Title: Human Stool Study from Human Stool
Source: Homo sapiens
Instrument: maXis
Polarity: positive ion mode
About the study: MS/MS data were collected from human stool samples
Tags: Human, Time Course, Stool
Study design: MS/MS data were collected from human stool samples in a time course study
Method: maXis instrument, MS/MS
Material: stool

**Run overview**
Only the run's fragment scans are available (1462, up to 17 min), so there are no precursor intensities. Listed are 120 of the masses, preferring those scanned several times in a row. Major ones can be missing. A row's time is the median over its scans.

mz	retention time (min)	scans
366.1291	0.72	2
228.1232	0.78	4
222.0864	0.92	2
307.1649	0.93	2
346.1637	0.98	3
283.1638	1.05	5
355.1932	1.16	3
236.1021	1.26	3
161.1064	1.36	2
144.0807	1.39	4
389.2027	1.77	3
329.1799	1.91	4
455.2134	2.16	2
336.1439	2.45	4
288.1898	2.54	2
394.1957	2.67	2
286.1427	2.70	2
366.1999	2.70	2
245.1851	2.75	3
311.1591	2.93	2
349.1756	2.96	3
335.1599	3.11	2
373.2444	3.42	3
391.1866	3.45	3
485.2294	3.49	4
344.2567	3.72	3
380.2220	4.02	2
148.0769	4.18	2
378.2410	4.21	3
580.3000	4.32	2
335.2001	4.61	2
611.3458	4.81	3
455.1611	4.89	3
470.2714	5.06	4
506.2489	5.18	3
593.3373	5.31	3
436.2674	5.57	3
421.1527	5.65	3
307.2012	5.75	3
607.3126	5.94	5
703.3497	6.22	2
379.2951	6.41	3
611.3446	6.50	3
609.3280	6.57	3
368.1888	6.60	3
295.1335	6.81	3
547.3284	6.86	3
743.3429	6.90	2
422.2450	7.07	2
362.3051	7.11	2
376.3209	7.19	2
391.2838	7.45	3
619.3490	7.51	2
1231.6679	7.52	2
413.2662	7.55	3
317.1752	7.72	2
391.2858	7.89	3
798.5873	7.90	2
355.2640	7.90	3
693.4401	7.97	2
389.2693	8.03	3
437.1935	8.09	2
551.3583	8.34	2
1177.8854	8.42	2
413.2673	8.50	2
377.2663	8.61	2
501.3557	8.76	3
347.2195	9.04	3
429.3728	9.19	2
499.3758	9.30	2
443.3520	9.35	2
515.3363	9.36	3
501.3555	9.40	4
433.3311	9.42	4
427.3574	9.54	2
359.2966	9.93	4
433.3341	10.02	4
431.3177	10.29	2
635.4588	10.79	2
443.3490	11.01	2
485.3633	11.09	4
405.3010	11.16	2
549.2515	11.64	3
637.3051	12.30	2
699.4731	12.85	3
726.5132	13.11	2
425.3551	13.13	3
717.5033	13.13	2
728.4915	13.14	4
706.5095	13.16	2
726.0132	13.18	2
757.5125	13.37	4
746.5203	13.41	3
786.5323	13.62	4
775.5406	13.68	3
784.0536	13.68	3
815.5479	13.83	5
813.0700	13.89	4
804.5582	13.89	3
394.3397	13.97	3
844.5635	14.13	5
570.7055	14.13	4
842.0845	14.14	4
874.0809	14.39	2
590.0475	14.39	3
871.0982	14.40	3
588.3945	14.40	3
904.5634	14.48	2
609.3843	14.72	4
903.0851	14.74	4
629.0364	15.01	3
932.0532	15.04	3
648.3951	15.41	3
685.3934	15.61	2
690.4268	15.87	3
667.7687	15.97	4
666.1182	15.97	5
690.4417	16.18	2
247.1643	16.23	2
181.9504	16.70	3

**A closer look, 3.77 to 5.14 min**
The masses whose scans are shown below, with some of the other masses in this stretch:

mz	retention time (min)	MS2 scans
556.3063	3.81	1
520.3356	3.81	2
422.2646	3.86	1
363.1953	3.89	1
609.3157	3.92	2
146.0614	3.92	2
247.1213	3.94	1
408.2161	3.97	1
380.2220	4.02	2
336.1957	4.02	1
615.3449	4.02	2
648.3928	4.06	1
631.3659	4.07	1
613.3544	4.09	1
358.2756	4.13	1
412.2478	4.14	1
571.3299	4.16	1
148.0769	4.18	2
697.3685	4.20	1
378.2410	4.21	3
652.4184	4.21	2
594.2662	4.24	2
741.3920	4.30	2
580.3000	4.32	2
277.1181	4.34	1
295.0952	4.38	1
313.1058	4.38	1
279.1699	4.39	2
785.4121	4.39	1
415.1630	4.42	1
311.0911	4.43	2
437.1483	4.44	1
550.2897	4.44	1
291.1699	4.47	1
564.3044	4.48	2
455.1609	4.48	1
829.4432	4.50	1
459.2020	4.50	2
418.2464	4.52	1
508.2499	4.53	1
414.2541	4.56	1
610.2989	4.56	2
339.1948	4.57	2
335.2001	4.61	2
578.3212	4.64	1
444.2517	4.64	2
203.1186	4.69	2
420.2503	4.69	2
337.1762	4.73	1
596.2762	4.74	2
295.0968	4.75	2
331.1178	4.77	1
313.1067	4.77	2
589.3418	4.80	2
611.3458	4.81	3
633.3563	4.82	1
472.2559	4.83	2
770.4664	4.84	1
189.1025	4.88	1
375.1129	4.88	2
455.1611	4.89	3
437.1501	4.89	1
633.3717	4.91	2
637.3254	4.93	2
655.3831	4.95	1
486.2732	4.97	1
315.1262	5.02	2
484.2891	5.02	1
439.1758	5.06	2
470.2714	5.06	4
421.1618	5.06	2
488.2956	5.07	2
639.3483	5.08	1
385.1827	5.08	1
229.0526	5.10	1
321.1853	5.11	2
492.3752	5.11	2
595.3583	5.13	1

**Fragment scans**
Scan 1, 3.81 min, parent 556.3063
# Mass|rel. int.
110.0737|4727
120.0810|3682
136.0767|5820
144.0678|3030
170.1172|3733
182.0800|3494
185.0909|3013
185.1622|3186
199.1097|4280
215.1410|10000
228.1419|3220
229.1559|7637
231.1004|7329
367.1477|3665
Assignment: Fragments with one fitting formula: 136.0767 C8H10NO+, 120.0810 C8H10N+. Commonly read as 136.0767 (tyrosine immonium), 120.0810 (phenylalanine immonium), though other structures fit. Formula: undetermined. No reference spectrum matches.

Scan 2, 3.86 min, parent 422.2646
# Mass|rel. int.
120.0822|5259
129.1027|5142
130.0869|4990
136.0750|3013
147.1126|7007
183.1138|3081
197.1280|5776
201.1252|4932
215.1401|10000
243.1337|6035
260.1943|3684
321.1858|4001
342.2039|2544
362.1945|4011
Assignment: Fragments with one fitting formula: 147.1126 C6H15N2O2+, 130.0869 C6H12NO2+. Tentative formulas, best first: C22H36N3O5+, score 0.16. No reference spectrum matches.

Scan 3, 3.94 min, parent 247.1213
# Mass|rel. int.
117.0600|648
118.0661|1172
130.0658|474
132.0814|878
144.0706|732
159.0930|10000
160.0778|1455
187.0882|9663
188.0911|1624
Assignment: Fragments with one fitting formula: 132.0814 C9H10N+, 118.0661 C8H8N+. Formula: undetermined. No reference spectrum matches.

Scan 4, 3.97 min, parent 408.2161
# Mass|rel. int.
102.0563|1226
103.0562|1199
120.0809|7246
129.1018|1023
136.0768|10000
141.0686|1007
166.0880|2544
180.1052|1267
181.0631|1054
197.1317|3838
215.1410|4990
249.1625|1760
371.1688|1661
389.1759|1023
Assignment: Fragments with one fitting formula: 136.0768 C8H10NO+, 120.0809 C8H10N+. Commonly read as 136.0768 (tyrosine immonium), 120.0809 (phenylalanine immonium), though other structures fit. Formula: undetermined. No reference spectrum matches.

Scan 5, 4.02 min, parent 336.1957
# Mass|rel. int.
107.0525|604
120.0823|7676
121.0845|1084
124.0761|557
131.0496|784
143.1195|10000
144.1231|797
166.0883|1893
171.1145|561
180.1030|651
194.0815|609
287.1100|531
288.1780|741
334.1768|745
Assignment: Fragments with one fitting formula: 124.0761 C7H10NO+. Formula: undetermined. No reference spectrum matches.

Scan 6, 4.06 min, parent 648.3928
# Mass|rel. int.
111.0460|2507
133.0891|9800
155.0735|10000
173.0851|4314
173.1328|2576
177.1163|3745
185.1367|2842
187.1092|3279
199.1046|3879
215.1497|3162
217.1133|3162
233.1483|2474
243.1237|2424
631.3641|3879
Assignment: Mass differences fit NH3 to 631.3641. Fragments with one fitting formula: 173.1328 C13H17+. Formula: undetermined. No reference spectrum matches.

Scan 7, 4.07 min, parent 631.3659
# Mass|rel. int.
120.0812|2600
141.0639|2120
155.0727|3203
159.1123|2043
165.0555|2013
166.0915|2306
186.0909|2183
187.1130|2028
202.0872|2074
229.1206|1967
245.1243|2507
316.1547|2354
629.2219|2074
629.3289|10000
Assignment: Fragments with one fitting formula: 120.0812 C8H10N+. Commonly read as 120.0812 (phenylalanine immonium), though other structures fit. Formula: undetermined. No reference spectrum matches.

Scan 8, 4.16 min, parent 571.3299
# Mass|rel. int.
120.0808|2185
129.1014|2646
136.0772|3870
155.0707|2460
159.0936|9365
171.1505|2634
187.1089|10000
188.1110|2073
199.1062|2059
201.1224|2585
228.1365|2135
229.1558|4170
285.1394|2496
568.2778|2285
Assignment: Fragments with one fitting formula: 155.0707 C8H11O3+, 120.0808 C8H10N+. Commonly read as 120.0808 (phenylalanine immonium), though other structures fit. Formula: undetermined. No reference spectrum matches.

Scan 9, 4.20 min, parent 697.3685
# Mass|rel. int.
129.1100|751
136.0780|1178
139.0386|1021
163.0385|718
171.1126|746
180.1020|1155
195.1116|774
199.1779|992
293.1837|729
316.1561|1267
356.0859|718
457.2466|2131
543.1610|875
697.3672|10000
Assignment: Best ion formula, uncertain: C30H58NaO16+. Another ion of the same compound would help confirm this.

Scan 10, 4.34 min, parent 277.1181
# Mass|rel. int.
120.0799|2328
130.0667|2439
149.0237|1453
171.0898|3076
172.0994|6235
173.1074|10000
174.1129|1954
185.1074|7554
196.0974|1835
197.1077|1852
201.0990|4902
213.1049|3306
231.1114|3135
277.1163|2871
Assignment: C14H17N2O4+; most likely C14H16N2O4 as [M+H]+. No structure assigned. Estimated probability 0.79.
Peak formulas, by exact mass: 120.0799 C8H10N+ loss of C6H7NO4 | 149.0237 C8H5O3+ loss of C6H12N2O | 172.0994 C11H12N2+• | 173.1074 C11H13N2+ loss of C3H4O4 | 185.1074 C12H13N2+ loss of C2H4O4 | 196.0974 C10H14NO3+ loss of C4H3NO | 197.1077 C13H13N2+ loss of CH4O4 | 231.1114 C13H15N2O2+ loss of CH2O2 | 277.1163 precursor
Chance of each structure for C14H16N2O4 [M+H]+: Cc1nn(-c2ccccc2)c(C)c1C(O)C(O)C(=O)O (6%) | Cc1cc2ncc(CC(O)C(O)C(=O)O)nc2cc1C (in silico) (6%) | none of these (88%)

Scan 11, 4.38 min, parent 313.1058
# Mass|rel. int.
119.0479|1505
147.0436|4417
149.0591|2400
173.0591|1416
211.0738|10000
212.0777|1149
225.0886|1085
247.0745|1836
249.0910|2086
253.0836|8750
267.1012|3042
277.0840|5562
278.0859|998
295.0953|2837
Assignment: C18H17O5+; most likely C18H16O5 as [M+H]+. No structure assigned. Estimated probability 0.95.
Peak formulas, by exact mass: 119.0479 C8H7O+ loss of C10H10O4 | 147.0436 C9H7O2+ loss of C9H10O3 | 149.0591 C9H9O2+ loss of C9H8O3 | 173.0591 C11H9O2+ loss of C7H8O3 | 211.0738 C14H11O2+ loss of C4H6O3 | 247.0745 C17H11O2+ | 249.0910 C17H13O2+ loss of CH2O2 + H2O | 267.1012 C17H15O3+ loss of CH2O2 | 277.0840 C18H13O3+ loss of 2 H2O | 295.0953 C18H15O4+ loss of H2O
Chance of each structure for C18H16O5 [M+H]+: O=C1CCc2ccc(O)c(c2)Oc2cccc(c2)C2OC2CO1 (7%) | Combretastatin D-1, O=C1CCc2ccc(O)c(c2)Oc2ccc(cc2)C2OC2CO1 (3%) | none of these (90%)

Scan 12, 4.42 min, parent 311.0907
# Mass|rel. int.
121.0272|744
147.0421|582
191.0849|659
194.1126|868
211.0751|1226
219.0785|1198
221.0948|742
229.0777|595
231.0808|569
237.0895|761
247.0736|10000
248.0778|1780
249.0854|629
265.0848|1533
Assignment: C18H15O5+; most likely C18H14O5 as [M+H]+. No structure assigned. Estimated probability 0.92.
Peak formulas, by exact mass: 121.0272 C7H5O2+ loss of C11H10O3 | 191.0849 C15H11+ loss of C3H4O5 | 211.0751 C14H11O2+ loss of C4H4O3 | 221.0948 C16H13O+ loss of C2H2O4 | 231.0808 C17H11O+ loss of CH4O4 | 237.0895 C16H13O2+ loss of C2H2O3 | 247.0736 C17H11O2+ loss of CH2O2 + H2O | 265.0848 C17H13O3+ loss of CH2O2

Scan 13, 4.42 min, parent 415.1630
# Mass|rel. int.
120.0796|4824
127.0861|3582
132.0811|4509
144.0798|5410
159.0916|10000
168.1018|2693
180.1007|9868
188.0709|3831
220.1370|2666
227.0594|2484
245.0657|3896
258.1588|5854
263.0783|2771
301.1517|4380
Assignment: Fragments with one fitting formula: 159.0916 C10H11N2+, 132.0811 C9H10N+. Commonly read as 159.0916 (tryptophan immonium), though other structures fit. Formula: undetermined. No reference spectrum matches.

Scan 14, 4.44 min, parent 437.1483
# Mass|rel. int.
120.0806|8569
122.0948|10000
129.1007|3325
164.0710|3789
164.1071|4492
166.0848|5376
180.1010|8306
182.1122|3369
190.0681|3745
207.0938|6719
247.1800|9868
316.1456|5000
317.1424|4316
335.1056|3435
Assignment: Best ion formula, uncertain: C22H22ClN6O2+.

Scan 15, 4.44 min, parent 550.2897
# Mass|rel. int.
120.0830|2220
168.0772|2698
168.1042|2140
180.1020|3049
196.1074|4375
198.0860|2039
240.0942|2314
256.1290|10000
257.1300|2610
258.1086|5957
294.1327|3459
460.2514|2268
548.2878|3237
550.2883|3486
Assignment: Formula: undetermined. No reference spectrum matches.

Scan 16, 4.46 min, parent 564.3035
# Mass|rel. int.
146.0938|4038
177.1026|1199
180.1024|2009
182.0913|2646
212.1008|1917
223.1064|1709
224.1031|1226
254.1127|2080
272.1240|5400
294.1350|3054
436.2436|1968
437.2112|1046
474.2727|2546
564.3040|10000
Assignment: Formula: undetermined. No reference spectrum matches.

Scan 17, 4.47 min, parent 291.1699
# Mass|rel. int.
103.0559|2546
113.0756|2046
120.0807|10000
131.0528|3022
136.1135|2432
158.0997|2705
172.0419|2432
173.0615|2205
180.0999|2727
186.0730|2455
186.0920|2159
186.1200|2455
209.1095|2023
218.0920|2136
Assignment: Best ion formula, uncertain: C16H23N2O3+. A better scan would help confirm this. Some main peaks are unassigned, so the spectrum may be mixed.

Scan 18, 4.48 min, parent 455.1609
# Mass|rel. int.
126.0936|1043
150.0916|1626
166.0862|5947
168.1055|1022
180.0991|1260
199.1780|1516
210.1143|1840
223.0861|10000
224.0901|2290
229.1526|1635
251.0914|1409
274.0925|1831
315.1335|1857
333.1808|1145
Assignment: Best ion formula, uncertain: C22H24ClN6O3+. Estimated probability 0.58.
Peak formulas, by exact mass: 150.0916 C9H12NO+ | 223.0861 C14H11N2O+ | 274.0925 C12H12N5O3+ loss of C10H12ClN | 333.1808 C19H21N6+ loss of C3H3ClO3
Chance of each structure for C22H23ClN6O3 [M+H]+: CCCC(O)c1nc(Cl)c(CO)n1Cc1ccc(-c2cc(O)ccc2-c2nn[nH]n2)cc1 (in silico) (6%) | CCCC(O)c1nc(Cl)c(CO)n1Cc1ccc(-c2ccccc2-c2nn[nH]n2)c(O)c1 (in silico) (4%) | CC(O)CCc1nc(Cl)c(CO)n1Cc1ccc(-c2ccccc2-c2nn[nH]n2)c(O)c1 (in silico) (3%) | none of these (87%)

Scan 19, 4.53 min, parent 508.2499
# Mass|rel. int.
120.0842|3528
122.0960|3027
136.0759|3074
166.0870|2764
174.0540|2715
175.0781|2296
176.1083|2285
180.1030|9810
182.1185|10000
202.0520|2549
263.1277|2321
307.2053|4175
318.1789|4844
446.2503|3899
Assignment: Fragments with one fitting formula: 122.0960 C8H12N+. Formula: undetermined. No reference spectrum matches.

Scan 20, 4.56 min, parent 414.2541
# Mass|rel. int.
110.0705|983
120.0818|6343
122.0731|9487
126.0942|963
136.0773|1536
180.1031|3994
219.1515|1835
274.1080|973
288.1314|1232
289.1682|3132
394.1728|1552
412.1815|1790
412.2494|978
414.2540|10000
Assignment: Fragments with one fitting formula: 120.0818 C8H10N+. Commonly read as 120.0818 (phenylalanine immonium), though other structures fit. Formula: undetermined. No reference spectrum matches.

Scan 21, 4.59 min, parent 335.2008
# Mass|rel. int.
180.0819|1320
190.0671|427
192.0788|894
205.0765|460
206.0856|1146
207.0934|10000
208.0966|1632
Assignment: Tentative formulas, best first: C15H31N2O4S+, score 0.27. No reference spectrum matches.

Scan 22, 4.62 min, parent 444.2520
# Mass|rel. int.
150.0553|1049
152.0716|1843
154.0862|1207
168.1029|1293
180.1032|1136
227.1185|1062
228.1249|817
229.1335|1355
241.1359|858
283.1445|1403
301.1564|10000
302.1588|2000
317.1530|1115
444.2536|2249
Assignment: C24H34N3O5+; most likely C24H33N3O5 as [M+H]+. No structure assigned. Estimated probability 0.89.
Peak formulas, by exact mass: 150.0553 C8H8NO2+ | 152.0716 C8H10NO2+ | 154.0862 C8H12NO2+ | 168.1029 C9H14NO2+ | 227.1185 C14H15N2O+ | 229.1335 C14H17N2O+ | 283.1445 C17H19N2O2+ loss of C7H15NO3 | 317.1530 C22H21O2+ | 444.2536 precursor

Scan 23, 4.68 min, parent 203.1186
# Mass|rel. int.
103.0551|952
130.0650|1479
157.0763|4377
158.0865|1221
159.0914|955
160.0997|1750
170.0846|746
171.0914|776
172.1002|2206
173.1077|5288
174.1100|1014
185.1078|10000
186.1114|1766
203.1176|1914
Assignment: C12H15N2O+; most likely C12H14N2O as [M+H]+. No structure assigned. Estimated probability 0.97. Likely class: Diazanaphthalenes.
Peak formulas, by exact mass: 103.0551 C8H7+ loss of C4H8N2O | 130.0650 C9H8N+ loss of C3H7NO | 157.0763 C10H9N2+ loss of C2H6O | 159.0914 C10H11N2+ loss of C2H4O | 160.0997 C10H12N2+• | 171.0914 C11H11N2+ loss of CH4O | 172.1002 C11H12N2+• | 173.1077 C11H13N2+ loss of CH2O | 185.1078 C12H13N2+ loss of H2O | 203.1176 precursor
Chance of each structure for C12H14N2O [M+H]+: Cc1cc2ncc(CCO)nc2cc1C (in silico) (14%) | none of these (86%)

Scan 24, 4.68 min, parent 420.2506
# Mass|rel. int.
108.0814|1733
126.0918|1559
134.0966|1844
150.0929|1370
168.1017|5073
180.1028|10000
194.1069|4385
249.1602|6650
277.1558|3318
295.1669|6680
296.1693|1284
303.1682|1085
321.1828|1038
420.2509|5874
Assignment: Best ion formula, uncertain: C22H34N3O5+. Estimated probability 0.75.
Peak formulas, by exact mass: 108.0814 C7H10N+ | 126.0918 C7H12NO+ | 134.0966 C9H12N+ | 168.1017 C9H14NO2+ | 180.1028 C10H14NO2+ | 249.1602 C14H21N2O2+ loss of C8H13NO3 | 277.1558 C15H21N2O3+ loss of C7H13NO2 | 295.1669 C15H23N2O4+ loss of C7H11NO | 303.1682 C17H23N2O3+ loss of C5H11NO2 | 420.2509 precursor

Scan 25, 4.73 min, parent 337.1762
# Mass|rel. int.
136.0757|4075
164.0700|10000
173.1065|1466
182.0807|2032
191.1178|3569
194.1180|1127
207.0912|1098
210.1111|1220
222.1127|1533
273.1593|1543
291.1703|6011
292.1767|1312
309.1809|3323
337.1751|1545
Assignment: Ion formula C17H25N2O5+; adduct and structure open. Estimated probability 0.98.
Peak formulas, by exact mass: 136.0757 C8H10NO+ | 164.0700 C9H10NO2+ loss of C8H15NO3 | 173.1065 C11H13N2+ loss of C6H12O5 | 182.0807 C9H12NO3+ loss of C8H13NO2 | 191.1178 C11H15N2O+ loss of C6H10O4 | 194.1180 C11H16NO2+ loss of C6H9NO3 | 207.0912 C14H11N2+ | 210.1111 C11H16NO3+ loss of C6H9NO2 | 222.1127 C12H16NO3+ loss of C5H9NO2 | 273.1593 C16H21N2O2+ loss of CH2O2 + H2O | 291.1703 C16H23N2O3+ loss of CH2O2 | 292.1767 C16H24N2O3+• | 309.1809 C16H25N2O4+ loss of CO | 337.1751 precursor

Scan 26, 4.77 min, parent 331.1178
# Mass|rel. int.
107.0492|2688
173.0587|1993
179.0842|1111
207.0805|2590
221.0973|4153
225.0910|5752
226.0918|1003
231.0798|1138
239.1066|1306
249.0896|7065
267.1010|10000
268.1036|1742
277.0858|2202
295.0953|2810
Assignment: C18H19O6+; most likely C18H18O6 as [M+H]+. No structure assigned. Estimated probability 0.99.
Peak formulas, by exact mass: 107.0492 C7H7O+ | 173.0587 C11H9O2+ loss of C7H10O4 | 179.0842 C14H11+ loss of C4H8O6 | 207.0805 C15H11O+ loss of C3H8O5 | 221.0973 C16H13O+ loss of C2H6O5 | 225.0910 C15H13O2+ loss of C3H6O4 | 231.0798 C17H11O+ | 239.1066 C16H15O2+ loss of C2H4O4 | 249.0896 C17H13O2+ | 267.1010 C17H15O3+ loss of CH2O2 + H2O | 277.0858 C18H13O3+ loss of 3 H2O | 295.0953 C18H15O4+ loss of 2 H2O

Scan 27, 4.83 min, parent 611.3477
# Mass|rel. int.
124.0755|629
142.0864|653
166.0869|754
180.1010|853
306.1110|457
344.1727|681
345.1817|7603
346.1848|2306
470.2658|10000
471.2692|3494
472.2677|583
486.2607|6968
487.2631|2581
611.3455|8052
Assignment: Tentative formulas, best first: C30H51N4O7S+, score 0.16. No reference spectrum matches.

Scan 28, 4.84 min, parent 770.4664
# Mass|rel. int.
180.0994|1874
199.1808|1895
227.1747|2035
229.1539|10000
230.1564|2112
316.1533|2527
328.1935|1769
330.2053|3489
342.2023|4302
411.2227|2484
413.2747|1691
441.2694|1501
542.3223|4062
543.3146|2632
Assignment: Best ion formula, uncertain: C36H64N7O11+. Estimated probability 0.69.
Peak formulas, by exact mass: 199.1808 C11H23N2O+ | 227.1747 C12H23N2O2+ | 229.1539 C11H21N2O3+ | 328.1935 C9H26N7O6+

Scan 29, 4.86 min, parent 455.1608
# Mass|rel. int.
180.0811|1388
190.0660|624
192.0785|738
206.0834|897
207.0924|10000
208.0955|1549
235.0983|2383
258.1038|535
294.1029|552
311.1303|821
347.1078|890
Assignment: C22H24ClN6O3+; most likely C22H23ClN6O3 as [M+H]+. No structure assigned. Estimated probability 0.87. Likely class: Azoles.
Peak formulas, by exact mass: 180.0811 C13H10N+ | 190.0660 C14H8N+ | 192.0785 C8H15ClNO2+ | 347.1078 C20H16ClN4+ loss of C2H8N2O3
Chance of each structure for C22H23ClN6O3 [M+H]+: CC(O)CC(O)c1nc(Cl)c(CO)n1Cc1ccc(-c2ccccc2-c2nn[nH]n2)cc1 (in silico) (17%) | none of these (83%)

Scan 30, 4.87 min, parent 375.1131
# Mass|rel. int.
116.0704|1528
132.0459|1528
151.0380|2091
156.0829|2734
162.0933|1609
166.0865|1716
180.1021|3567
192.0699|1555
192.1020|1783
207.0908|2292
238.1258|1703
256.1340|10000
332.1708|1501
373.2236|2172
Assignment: Fragments with one fitting formula: 116.0704 C5H10NO2+. Tentative formulas, best first: C17H19N4O4S+, score 0.43. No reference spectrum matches.

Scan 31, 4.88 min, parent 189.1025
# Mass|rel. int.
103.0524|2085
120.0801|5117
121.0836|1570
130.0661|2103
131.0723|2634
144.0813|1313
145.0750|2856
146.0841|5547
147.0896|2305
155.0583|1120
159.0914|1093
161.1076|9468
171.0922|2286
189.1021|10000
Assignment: C11H13N2O+; most likely C11H12N2O as [M+H]+. No structure assigned. Estimated probability 0.93.
Peak formulas, by exact mass: 120.0801 C8H10N+ loss of C3H3NO | 130.0661 C9H8N+ loss of C2H5NO | 131.0723 C9H9N+• | 144.0813 C10H10N+ loss of CH3NO | 145.0750 C9H9N2+ loss of C2H4O | 146.0841 C9H10N2+• | 159.0914 C10H11N2+ loss of CH2O | 161.1076 C10H13N2+ loss of CO | 171.0922 C11H11N2+ loss of H2O | 189.1021 precursor

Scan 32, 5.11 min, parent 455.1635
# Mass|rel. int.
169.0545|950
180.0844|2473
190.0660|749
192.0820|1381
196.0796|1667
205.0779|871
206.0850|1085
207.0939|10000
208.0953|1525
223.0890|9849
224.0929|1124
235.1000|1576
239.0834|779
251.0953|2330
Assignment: Best ion formula, uncertain: C22H24ClN6O3+. Estimated probability 0.64.
Peak formulas, by exact mass: 190.0660 C14H8N+ | 192.0820 C14H10N+ | 205.0779 C13H14Cl+ | 207.0939 C13H16Cl+ | 223.0890 C13H16ClO+ | 235.1000 C13H16ClN2+ | 239.0834 C13H16ClO2+ | 251.0953 C13H16ClN2O+

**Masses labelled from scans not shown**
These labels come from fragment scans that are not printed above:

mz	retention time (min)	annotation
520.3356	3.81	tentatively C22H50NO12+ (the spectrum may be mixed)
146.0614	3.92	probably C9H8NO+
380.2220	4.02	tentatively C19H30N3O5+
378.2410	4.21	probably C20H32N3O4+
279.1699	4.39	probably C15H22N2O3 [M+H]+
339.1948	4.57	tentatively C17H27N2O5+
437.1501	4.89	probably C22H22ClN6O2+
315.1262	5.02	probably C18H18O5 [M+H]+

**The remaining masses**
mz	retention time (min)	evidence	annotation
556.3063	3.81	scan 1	unassigned
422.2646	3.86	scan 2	unassigned
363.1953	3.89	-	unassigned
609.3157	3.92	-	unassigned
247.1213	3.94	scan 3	unassigned
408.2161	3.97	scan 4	unassigned
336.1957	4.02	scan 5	unassigned
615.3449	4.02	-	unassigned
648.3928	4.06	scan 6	unassigned
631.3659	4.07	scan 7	unassigned
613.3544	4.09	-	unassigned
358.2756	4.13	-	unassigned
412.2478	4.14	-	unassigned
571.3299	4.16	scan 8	unassigned
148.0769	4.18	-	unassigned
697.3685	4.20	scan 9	tentatively C30H58NaO16+
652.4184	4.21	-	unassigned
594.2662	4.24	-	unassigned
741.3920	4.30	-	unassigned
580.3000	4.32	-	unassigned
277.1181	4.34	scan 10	probably C14H16N2O4 [M+H]+
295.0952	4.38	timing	probably [M+H-H2O]+ of the molecule that gives 313.1058 (C18H16O5)
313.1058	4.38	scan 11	probably C18H16O5 [M+H]+
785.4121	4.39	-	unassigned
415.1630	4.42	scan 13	unassigned
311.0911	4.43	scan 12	probably C18H14O5 [M+H]+
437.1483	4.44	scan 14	tentatively C22H22ClN6O2+
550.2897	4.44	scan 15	unassigned
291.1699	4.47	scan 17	tentatively C16H23N2O3+ (the spectrum may be mixed)
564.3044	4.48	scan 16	unassigned
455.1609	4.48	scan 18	tentatively C22H24ClN6O3+
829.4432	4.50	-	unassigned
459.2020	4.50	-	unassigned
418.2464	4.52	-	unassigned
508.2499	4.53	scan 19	unassigned
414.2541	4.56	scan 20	unassigned
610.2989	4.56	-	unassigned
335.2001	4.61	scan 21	unassigned
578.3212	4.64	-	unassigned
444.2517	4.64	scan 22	probably C24H33N3O5 [M+H]+
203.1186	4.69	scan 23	probably C12H14N2O [M+H]+
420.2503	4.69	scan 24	tentatively C22H34N3O5+
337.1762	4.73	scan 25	C17H25N2O5+
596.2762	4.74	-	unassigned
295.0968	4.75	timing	probably [M+H-2H2O]+ of the molecule that gives 331.1178 (C18H18O6)
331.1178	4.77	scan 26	probably C18H18O6 [M+H]+
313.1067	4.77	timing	probably [M+H-H2O]+ of the molecule that gives 331.1178 (C18H18O6)
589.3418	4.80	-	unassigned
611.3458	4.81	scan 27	unassigned
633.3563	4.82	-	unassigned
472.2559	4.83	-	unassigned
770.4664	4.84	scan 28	tentatively C36H64N7O11+
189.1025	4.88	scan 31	probably C11H12N2O [M+H]+
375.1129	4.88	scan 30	unassigned
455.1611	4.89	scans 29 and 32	probably C22H23ClN6O3 [M+H]+
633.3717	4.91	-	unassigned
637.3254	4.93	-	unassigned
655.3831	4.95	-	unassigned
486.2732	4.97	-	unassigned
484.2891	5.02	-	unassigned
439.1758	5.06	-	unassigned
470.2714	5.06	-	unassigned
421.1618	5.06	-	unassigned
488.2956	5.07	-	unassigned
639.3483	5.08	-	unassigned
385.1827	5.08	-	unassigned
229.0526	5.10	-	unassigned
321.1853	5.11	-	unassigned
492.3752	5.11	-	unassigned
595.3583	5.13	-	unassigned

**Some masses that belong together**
- At 4.38 min, 2 masses probably come from one molecule, C18H16O5: 313.1058 [M+H]+ and 295.0952 [M+H-H2O]+.
- At 4.77 min, 3 masses probably come from one molecule, C18H18O6: 331.1178 [M+H]+, 313.1067 [M+H-H2O]+ and 295.0968 [M+H-2H2O]+.